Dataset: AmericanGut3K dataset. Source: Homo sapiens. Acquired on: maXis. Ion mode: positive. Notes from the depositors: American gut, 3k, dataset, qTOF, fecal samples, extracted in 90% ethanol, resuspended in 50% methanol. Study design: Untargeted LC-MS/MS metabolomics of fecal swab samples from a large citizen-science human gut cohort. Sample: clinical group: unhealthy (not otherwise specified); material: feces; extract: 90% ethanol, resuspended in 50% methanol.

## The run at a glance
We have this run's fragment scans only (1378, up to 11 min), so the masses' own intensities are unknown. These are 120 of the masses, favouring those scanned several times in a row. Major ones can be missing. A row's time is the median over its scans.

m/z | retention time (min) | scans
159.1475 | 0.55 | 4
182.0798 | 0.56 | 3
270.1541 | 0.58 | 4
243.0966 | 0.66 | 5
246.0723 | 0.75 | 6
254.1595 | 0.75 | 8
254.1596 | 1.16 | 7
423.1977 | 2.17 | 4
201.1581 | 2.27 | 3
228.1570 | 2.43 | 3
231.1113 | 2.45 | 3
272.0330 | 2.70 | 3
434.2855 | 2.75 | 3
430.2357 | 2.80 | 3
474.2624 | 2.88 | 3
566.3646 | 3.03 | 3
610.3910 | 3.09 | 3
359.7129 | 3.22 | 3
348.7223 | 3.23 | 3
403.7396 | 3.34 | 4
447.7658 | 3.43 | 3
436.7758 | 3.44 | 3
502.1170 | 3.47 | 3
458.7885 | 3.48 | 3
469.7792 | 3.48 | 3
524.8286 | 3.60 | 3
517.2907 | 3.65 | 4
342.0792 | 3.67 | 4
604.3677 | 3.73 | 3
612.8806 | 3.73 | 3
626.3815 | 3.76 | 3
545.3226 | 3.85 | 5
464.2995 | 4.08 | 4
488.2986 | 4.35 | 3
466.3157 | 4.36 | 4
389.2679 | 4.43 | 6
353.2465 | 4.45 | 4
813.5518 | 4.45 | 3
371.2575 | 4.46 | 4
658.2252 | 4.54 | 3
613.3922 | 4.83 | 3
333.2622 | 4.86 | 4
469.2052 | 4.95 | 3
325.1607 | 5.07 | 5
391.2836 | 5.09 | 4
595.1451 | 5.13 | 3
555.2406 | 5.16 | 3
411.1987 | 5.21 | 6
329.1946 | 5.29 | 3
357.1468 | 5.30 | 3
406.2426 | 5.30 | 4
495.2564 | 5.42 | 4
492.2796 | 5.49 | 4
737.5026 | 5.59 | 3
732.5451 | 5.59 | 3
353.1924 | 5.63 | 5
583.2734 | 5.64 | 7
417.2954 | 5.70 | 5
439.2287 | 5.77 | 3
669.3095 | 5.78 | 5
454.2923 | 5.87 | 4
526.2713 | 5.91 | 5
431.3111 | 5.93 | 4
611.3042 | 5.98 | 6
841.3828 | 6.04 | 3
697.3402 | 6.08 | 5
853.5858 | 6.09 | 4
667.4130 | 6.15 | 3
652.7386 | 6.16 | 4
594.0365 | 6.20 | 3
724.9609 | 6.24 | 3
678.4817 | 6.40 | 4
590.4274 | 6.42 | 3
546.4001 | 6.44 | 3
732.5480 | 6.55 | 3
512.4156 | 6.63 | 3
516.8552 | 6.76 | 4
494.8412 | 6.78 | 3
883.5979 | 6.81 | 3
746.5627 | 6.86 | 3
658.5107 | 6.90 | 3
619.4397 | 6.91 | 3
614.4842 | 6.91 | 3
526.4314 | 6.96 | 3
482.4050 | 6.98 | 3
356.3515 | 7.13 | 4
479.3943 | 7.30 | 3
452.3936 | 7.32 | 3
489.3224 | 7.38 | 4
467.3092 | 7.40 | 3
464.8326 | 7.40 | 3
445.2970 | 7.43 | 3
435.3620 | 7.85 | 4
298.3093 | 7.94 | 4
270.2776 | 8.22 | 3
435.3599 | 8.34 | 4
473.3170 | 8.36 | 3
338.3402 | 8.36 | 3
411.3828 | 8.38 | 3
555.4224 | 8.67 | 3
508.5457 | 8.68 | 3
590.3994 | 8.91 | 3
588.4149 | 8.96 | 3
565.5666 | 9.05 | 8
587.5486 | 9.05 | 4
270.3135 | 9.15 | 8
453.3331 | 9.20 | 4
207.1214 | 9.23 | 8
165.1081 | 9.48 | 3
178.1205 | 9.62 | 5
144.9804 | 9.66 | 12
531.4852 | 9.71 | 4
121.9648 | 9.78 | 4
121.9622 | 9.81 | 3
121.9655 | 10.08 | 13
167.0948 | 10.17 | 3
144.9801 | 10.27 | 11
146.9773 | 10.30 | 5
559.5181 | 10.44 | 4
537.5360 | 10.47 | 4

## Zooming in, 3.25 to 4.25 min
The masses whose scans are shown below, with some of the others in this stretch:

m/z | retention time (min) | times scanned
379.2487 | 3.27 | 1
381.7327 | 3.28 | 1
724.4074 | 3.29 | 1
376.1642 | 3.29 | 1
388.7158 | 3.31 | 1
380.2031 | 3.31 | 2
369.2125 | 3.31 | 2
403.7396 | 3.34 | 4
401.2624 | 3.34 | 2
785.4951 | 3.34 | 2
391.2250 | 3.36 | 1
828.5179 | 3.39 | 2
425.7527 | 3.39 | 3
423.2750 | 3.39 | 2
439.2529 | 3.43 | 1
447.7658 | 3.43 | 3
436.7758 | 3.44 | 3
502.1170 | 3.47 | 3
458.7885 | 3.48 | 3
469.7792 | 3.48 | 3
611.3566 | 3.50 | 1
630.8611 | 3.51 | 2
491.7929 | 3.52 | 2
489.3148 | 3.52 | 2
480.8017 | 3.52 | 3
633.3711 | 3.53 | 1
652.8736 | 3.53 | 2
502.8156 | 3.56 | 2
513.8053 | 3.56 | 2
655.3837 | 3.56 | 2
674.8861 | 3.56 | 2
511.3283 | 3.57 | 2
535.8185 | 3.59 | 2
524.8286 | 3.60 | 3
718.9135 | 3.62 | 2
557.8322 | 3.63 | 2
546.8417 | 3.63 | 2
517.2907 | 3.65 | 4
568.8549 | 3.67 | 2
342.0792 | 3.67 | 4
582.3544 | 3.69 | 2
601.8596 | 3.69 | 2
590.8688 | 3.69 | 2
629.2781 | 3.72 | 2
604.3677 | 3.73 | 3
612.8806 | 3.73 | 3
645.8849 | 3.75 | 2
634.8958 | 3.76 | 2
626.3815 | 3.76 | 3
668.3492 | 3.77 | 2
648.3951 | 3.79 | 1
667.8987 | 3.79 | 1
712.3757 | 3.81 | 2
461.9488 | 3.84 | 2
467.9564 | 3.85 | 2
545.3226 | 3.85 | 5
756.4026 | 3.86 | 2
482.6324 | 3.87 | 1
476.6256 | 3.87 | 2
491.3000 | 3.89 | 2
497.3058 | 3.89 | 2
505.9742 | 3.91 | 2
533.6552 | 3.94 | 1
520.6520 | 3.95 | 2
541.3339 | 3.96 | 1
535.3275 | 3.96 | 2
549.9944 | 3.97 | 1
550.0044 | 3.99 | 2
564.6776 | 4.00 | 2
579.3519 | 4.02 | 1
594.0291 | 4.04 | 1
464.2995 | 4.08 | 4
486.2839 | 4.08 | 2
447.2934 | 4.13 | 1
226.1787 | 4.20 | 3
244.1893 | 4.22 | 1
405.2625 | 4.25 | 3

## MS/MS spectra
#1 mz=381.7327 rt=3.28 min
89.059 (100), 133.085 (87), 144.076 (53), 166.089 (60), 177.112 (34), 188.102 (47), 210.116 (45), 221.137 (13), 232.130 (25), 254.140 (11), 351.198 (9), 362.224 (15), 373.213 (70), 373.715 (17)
By mass alone: 144.076 C5H10N3O2+, 89.059 C4H9O2+.

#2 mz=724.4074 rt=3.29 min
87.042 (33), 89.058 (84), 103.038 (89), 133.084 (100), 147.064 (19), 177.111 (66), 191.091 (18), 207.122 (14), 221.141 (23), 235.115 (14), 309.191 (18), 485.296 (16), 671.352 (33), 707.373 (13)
By mass alone: 103.038 C4H7O3+.

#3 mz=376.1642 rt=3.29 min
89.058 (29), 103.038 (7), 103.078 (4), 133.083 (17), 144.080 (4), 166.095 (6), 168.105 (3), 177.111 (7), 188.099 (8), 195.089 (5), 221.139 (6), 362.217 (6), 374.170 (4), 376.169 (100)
By mass alone: 144.080 C10H10N+, 103.038 C4H7O3+.

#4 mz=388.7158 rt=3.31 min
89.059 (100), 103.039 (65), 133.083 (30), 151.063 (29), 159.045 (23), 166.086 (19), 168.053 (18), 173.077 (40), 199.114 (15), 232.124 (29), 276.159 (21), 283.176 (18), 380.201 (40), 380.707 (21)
By mass alone: 103.039 C4H7O3+, 89.059 C4H9O2+.

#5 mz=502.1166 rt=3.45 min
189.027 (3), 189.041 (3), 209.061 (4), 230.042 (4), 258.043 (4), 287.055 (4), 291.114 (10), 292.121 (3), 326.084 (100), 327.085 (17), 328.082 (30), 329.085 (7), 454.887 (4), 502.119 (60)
Tentatively Cc1n2c(c[n+]1C1OC(C(=O)[O-])C(O)C(O)C1O)CN=C(c1ccccc1F)c1cc(Cl)ccc1-2 (C24H21ClFN3O6, [M+H]+). (p = 0.63). Likely class: Benzodiazepines.
Annotated peaks: m/z 209.061 C11H10FO3+; m/z 287.055 C15H11O6+; m/z 326.084 C18H14ClFN3+; m/z 328.082 C17H14NO6+; m/z 502.119 C24H22ClFN3O6+ (precursor)
Chance of each structure for C24H21ClFN3O6 [M+H]+: Cc1n2c(c[n+]1C1OC(C(=O)[O-])C(O)C(O)C1O)CN=C(c1ccccc1F)c1cc(Cl)ccc1-2, p=63%; something else, p=37%

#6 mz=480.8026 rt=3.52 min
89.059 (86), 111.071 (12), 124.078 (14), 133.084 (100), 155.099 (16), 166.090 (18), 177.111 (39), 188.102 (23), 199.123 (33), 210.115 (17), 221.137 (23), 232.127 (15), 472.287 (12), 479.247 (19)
By mass alone: 89.059 C4H9O2+.

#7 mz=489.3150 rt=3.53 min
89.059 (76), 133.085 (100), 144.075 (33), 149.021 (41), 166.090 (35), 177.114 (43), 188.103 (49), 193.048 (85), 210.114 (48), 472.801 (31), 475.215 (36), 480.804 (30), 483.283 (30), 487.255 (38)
By mass alone: 144.075 C5H10N3O2+, 89.059 C4H9O2+.

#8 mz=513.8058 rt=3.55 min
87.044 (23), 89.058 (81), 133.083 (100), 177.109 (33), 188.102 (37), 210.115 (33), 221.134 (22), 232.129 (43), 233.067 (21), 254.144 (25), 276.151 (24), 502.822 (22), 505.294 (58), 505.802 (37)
By mass alone: 87.044 C4H7O2+.

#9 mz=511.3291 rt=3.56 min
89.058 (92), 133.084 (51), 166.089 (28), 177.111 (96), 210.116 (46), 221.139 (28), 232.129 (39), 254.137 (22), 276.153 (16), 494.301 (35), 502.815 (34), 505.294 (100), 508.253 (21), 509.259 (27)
Best ion formula, uncertain: C28H47O8+. A better scan would help confirm this. Much of the strong signal is not assigned to this ion.

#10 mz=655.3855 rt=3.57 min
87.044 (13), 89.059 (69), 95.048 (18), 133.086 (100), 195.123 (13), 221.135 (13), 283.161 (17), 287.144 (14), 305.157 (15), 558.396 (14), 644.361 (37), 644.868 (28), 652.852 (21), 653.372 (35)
Best ion formula, uncertain: C31H59O14+. A better scan would help confirm this. (p = 0.55).
Annotated peaks: m/z 87.044 C4H7O2+; m/z 89.059 C4H9O2+; m/z 133.086 C6H13O3+; m/z 195.123 C8H19O5+; m/z 287.144 C21H19O+; m/z 305.157 C14H25O7+

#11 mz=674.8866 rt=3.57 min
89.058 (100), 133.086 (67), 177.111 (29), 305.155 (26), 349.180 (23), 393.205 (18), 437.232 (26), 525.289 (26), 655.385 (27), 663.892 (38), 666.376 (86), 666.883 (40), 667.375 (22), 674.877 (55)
No annotation.

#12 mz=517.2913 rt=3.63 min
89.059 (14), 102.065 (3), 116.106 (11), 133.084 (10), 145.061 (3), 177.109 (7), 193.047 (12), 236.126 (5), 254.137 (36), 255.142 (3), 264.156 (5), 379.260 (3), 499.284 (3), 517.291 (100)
By mass alone: 102.065 C3H8N3O+, 89.059 C4H9O2+.

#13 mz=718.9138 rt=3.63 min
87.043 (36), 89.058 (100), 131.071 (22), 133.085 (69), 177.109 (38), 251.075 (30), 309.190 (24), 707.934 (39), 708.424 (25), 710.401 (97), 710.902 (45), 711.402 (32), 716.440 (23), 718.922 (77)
By mass alone: 131.071 C6H11O3+, 87.043 C4H7O2+.

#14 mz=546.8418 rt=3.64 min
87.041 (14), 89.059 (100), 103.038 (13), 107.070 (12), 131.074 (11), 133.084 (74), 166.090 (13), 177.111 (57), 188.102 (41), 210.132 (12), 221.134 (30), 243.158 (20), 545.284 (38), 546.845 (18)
By mass alone: 107.070 C4H11O3+, 103.038 C4H7O3+, 89.059 C4H9O2+.

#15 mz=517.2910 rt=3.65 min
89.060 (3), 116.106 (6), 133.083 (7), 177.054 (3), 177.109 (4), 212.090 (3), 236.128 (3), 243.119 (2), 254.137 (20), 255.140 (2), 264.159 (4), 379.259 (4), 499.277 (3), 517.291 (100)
Mass differences fit H2O to 499.277. By mass alone: 89.060 C4H9O2+.

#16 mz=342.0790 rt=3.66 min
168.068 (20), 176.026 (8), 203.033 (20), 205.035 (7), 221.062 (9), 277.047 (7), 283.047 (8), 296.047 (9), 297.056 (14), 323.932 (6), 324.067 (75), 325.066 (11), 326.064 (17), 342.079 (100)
Mass differences fit H2O to 324.067, CH3NO to 297.056.

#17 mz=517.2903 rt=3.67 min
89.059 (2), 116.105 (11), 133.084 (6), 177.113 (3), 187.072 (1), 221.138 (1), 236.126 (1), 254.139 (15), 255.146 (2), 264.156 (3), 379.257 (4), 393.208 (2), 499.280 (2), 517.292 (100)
Mass differences fit H2O to 499.280. By mass alone: 89.059 C4H9O2+.

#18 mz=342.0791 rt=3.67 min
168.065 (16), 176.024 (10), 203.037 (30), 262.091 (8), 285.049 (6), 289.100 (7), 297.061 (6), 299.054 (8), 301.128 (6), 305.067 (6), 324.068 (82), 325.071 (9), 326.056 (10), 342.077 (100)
Best ion formula, uncertain: C18H14ClFN3O+. A better scan would help confirm this. (p = 0.59).
Annotated peaks: m/z 324.068 C18H12ClFN3+ (H2O lost); m/z 342.077 C18H14ClFN3O+ (precursor)
Chance of each structure for C18H13ClFN3O [M+H]+: alpha-Hydroxymidazolam, OCc1ncc2n1-c1ccc(Cl)cc1C(c1ccccc1F)=NC2, p=37%; 4-hydroxymidazolam, Cc1ncc2n1-c1ccc(Cl)cc1C(c1ccccc1F)=NC2O, p=6%; something else, p=57%

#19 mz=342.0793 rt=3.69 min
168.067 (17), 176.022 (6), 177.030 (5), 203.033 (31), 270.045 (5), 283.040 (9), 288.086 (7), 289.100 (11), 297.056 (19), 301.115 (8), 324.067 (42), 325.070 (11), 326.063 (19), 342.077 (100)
Mass differences fit H2O to 324.067, CH3NO to 297.056.

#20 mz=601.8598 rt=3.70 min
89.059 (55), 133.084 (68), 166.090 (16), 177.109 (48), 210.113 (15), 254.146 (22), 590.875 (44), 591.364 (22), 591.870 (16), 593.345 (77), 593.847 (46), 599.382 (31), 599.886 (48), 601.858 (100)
By mass alone: 89.059 C4H9O2+.

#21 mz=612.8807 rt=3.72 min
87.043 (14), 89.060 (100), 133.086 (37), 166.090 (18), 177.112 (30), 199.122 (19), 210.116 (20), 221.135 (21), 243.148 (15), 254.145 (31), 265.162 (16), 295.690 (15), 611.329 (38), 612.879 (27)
By mass alone: 133.086 C6H13O3+, 89.060 C4H9O2+.

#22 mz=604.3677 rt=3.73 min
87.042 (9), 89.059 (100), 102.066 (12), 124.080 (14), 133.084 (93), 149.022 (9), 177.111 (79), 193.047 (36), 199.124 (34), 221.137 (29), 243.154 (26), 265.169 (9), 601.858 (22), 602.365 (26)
Best ion formula, uncertain: C30H54NO11+. A better scan would help confirm this.

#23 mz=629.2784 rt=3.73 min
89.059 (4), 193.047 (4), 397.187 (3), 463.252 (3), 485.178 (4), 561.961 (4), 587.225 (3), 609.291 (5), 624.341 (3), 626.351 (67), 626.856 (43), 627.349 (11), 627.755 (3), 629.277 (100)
Composition C28H46NaO14+; not identified further. Another ion of the same compound would help confirm this. Much of the strong signal is not assigned to this ion.

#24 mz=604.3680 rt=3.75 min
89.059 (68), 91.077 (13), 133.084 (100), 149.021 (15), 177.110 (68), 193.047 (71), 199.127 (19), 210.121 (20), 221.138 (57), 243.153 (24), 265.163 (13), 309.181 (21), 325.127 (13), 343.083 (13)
Best ion formula, uncertain: C30H54NO11+. A better scan would help confirm this.

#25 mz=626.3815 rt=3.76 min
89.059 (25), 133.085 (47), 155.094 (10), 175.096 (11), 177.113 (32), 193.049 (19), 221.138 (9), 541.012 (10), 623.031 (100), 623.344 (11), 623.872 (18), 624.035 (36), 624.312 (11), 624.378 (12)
By mass alone: 89.059 C4H9O2+.

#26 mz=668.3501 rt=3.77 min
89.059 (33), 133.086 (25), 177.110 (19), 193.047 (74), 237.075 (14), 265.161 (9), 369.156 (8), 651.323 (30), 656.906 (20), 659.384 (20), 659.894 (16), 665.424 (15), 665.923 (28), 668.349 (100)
Composition C30H54NO15+; not identified further. A better scan would help confirm this.

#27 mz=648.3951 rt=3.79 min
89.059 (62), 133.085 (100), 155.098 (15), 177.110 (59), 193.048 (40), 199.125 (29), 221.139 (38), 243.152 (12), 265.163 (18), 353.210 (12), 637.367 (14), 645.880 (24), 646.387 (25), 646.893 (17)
Best ion formula, uncertain: C32H58NO12+. A better scan would help confirm this.

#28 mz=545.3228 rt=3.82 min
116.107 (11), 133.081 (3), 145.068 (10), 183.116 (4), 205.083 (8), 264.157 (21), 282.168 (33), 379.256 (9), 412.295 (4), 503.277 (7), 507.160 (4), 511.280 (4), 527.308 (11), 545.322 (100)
Best ion formula, uncertain: C30H45N2O7+. (p = 0.55).
Annotated peaks: m/z 116.107 C6H14NO+; m/z 183.116 C14H15+; m/z 282.168 C15H24NO4+; m/z 412.295 C27H40O3+•; m/z 503.277 C27H39N2O7+ (C3H6 lost); m/z 511.280 C29H39N2O6+; m/z 527.308 C30H43N2O6+ (H2O lost); m/z 545.322 C30H45N2O7+ (precursor)
Chance of each structure for C30H44N2O7 [M+H]+: CC(C)NCC(O)COc1ccc(CCC(=O)N(CC(O)COc2ccc(CCC(=O)O)cc2)C(C)C)cc1, p=15%; something else, p=85%

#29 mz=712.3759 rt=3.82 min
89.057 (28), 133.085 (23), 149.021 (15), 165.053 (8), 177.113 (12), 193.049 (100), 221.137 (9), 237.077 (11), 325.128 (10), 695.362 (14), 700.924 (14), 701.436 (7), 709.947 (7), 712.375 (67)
Ion C32H58NO16+, likely [M+NH4]+ of C32H54O16; structure open. A better scan would help confirm this. (p = 0.71).
Annotated peaks: m/z 133.085 C6H13O3+; m/z 193.049 C10H9O4+; m/z 221.137 C10H21O5+; m/z 237.077 C15H11NO2+•; m/z 325.128 C16H21O7+; m/z 712.375 C32H58NO16+ (precursor)

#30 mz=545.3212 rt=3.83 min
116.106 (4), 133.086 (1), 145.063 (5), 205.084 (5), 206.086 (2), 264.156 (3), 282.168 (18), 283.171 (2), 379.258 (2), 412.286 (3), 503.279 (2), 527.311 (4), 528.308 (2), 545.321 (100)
Mass differences fit H2O to 527.311. By mass alone: 133.086 C6H13O3+.

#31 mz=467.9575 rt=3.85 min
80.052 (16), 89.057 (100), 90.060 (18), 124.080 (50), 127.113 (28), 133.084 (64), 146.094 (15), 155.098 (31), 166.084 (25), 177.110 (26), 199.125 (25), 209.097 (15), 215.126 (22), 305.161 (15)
Unassigned.

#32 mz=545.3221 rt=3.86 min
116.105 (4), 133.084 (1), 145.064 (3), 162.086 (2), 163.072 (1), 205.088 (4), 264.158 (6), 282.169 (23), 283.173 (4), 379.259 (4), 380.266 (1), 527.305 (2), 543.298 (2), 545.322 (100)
Best ion formula, uncertain: C30H45N2O7+. (p = 0.56).
Annotated peaks: m/z 145.064 C10H9O+; m/z 205.088 C15H11N+•; m/z 264.158 C15H22NO3+; m/z 282.169 C15H24NO4+; m/z 379.259 C21H35N2O4+; m/z 545.322 C30H45N2O7+ (precursor)
Chance of each structure for C30H44N2O7 [M+H]+: CC(C)NCC(O)COc1ccc(CCC(=O)N(CC(O)COc2ccc(CCC(=O)O)cc2)C(C)C)cc1, p=22%; something else, p=78%

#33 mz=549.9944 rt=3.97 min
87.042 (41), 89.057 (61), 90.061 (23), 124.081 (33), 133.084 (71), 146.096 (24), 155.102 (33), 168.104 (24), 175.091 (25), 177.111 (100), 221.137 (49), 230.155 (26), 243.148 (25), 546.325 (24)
By mass alone: 146.096 C10H12N+.

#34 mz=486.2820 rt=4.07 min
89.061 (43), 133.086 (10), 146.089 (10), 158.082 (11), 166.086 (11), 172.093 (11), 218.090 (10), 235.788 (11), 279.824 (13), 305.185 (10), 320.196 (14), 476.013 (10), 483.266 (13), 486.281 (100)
Best ion formula, uncertain: C28H40NO6+. A better scan would help confirm this.

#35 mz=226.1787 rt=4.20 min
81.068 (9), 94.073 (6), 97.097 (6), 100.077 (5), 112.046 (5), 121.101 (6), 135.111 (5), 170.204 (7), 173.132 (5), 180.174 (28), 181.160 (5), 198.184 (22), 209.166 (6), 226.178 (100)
Composition C13H24NO2+; not identified further. A better scan would help confirm this.

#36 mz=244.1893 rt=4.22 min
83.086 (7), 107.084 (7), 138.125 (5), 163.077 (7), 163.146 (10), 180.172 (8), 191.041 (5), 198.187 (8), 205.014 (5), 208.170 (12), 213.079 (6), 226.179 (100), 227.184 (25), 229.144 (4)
Ion C13H26NO3+, likely [M+H]+ of C13H25NO3; structure open. (p = 0.72).
Annotated peaks: m/z 83.086 C6H11+; m/z 107.084 C8H11+; m/z 208.170 C13H22NO+ (2 H2O lost); m/z 226.179 C13H24NO2+ (H2O lost)

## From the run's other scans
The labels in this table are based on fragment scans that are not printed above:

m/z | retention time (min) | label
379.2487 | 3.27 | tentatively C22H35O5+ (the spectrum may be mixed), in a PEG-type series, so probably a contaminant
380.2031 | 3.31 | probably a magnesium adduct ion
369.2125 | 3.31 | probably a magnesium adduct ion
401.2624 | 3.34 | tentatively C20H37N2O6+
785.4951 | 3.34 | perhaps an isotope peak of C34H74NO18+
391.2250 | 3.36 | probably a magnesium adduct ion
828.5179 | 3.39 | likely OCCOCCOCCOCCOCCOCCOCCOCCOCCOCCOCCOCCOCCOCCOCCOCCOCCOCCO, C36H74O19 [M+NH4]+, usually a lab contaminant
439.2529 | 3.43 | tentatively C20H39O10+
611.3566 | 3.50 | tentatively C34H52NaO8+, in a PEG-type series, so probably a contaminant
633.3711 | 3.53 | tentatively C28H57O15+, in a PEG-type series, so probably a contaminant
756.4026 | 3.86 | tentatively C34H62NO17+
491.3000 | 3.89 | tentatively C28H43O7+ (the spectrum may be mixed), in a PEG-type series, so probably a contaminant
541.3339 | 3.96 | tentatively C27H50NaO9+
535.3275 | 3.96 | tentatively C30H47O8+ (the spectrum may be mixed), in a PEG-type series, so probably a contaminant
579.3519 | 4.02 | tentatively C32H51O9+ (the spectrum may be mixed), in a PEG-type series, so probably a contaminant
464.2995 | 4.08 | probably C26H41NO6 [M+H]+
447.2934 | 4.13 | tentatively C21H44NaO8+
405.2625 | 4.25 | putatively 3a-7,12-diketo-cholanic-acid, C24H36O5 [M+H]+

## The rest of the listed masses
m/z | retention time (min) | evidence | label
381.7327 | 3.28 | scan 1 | not assigned
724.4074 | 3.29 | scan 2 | not assigned
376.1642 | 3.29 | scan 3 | not assigned
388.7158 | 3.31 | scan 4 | not assigned
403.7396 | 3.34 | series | probably an ethoxylated polymer, in a series with steps of C2H4O
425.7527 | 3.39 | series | probably an ethoxylated polymer, in a series with steps of C2H4O
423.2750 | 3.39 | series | probably an ethoxylated polymer, in a series with steps of C2H4O
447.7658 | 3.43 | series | probably an ethoxylated polymer, in a series with steps of C2H4O
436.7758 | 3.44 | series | probably an ethoxylated polymer, in a series with steps of C2H4O
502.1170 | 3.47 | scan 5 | tentatively Cc1n2c(c[n+]1C1OC(C(=O)[O-])C(O)C(O)C1O)CN=C(c1ccccc1F)c1cc(Cl)ccc1-2, C24H21ClFN3O6 [M+H]+
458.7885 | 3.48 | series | probably an ethoxylated polymer, in a series with steps of C2H4O
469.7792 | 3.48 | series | probably an ethoxylated polymer, in a series with steps of C2H4O
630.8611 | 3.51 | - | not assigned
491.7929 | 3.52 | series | probably an ethoxylated polymer, in a series with steps of C2H4O
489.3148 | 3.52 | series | probably an ethoxylated polymer, in a series with steps of C2H4O
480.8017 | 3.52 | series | probably an ethoxylated polymer, in a series with steps of C2H4O
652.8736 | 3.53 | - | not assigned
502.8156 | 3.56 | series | probably an ethoxylated polymer, in a series with steps of C2H4O
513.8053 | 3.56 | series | probably an ethoxylated polymer, in a series with steps of C2H4O
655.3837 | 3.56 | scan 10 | tentatively C31H59O14+, in a PEG-type series, so probably a contaminant
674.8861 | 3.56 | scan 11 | not assigned
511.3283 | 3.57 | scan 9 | tentatively C28H47O8+ (the spectrum may be mixed), in a PEG-type series, so probably a contaminant
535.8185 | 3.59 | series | probably an ethoxylated polymer, in a series with steps of C2H4O
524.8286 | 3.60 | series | probably an ethoxylated polymer, in a series with steps of C2H4O
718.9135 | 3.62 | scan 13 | not assigned
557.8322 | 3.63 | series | probably an ethoxylated polymer, in a series with steps of C2H4O
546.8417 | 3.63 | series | probably an ethoxylated polymer, in a series with steps of C2H4O
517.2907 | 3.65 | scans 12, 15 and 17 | not assigned
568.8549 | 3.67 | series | probably an ethoxylated polymer, in a series with steps of C2H4O
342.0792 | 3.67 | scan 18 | tentatively C18H14ClFN3O+
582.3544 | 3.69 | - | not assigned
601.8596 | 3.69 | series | probably an ethoxylated polymer, in a series with steps of C2H4O
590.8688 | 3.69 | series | probably an ethoxylated polymer, in a series with steps of C2H4O
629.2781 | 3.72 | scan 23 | probably C28H46NaO14+ (the spectrum may be mixed)
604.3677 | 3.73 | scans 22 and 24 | tentatively C30H54NO11+
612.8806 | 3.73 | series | probably an ethoxylated polymer, in a series with steps of C2H4O
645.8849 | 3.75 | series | probably an ethoxylated polymer, in a series with steps of C2H4O
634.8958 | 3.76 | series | probably an ethoxylated polymer, in a series with steps of C2H4O
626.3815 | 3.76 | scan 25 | not assigned
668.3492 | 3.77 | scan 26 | probably C30H54NO15+
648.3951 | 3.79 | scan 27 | tentatively C32H58NO12+
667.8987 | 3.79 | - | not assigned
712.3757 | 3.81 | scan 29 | probably C32H54O16 [M+NH4]+
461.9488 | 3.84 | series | probably an ethoxylated polymer, in a series with steps of C2H4O
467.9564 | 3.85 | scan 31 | not assigned
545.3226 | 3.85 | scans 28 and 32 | tentatively C30H45N2O7+
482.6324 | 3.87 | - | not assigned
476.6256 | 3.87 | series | probably an ethoxylated polymer, in a series with steps of C2H4O
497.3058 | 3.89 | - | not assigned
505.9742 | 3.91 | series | probably an ethoxylated polymer, in a series with steps of C2H4O
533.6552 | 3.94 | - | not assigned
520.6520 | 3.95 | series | probably an ethoxylated polymer, in a series with steps of C2H4O
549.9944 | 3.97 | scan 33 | not assigned
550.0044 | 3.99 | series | probably an ethoxylated polymer, in a series with steps of C2H4O
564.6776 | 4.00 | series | probably an ethoxylated polymer, in a series with steps of C2H4O
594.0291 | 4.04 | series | probably an ethoxylated polymer, in a series with steps of C2H4O
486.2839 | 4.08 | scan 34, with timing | tentatively C28H40NO6+, though it may just be [M+Na]+ of the molecule that gives 464.2995 (C26H41NO6)
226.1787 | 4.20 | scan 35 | probably C13H24NO2+
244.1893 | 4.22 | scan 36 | probably C13H25NO3 [M+H]+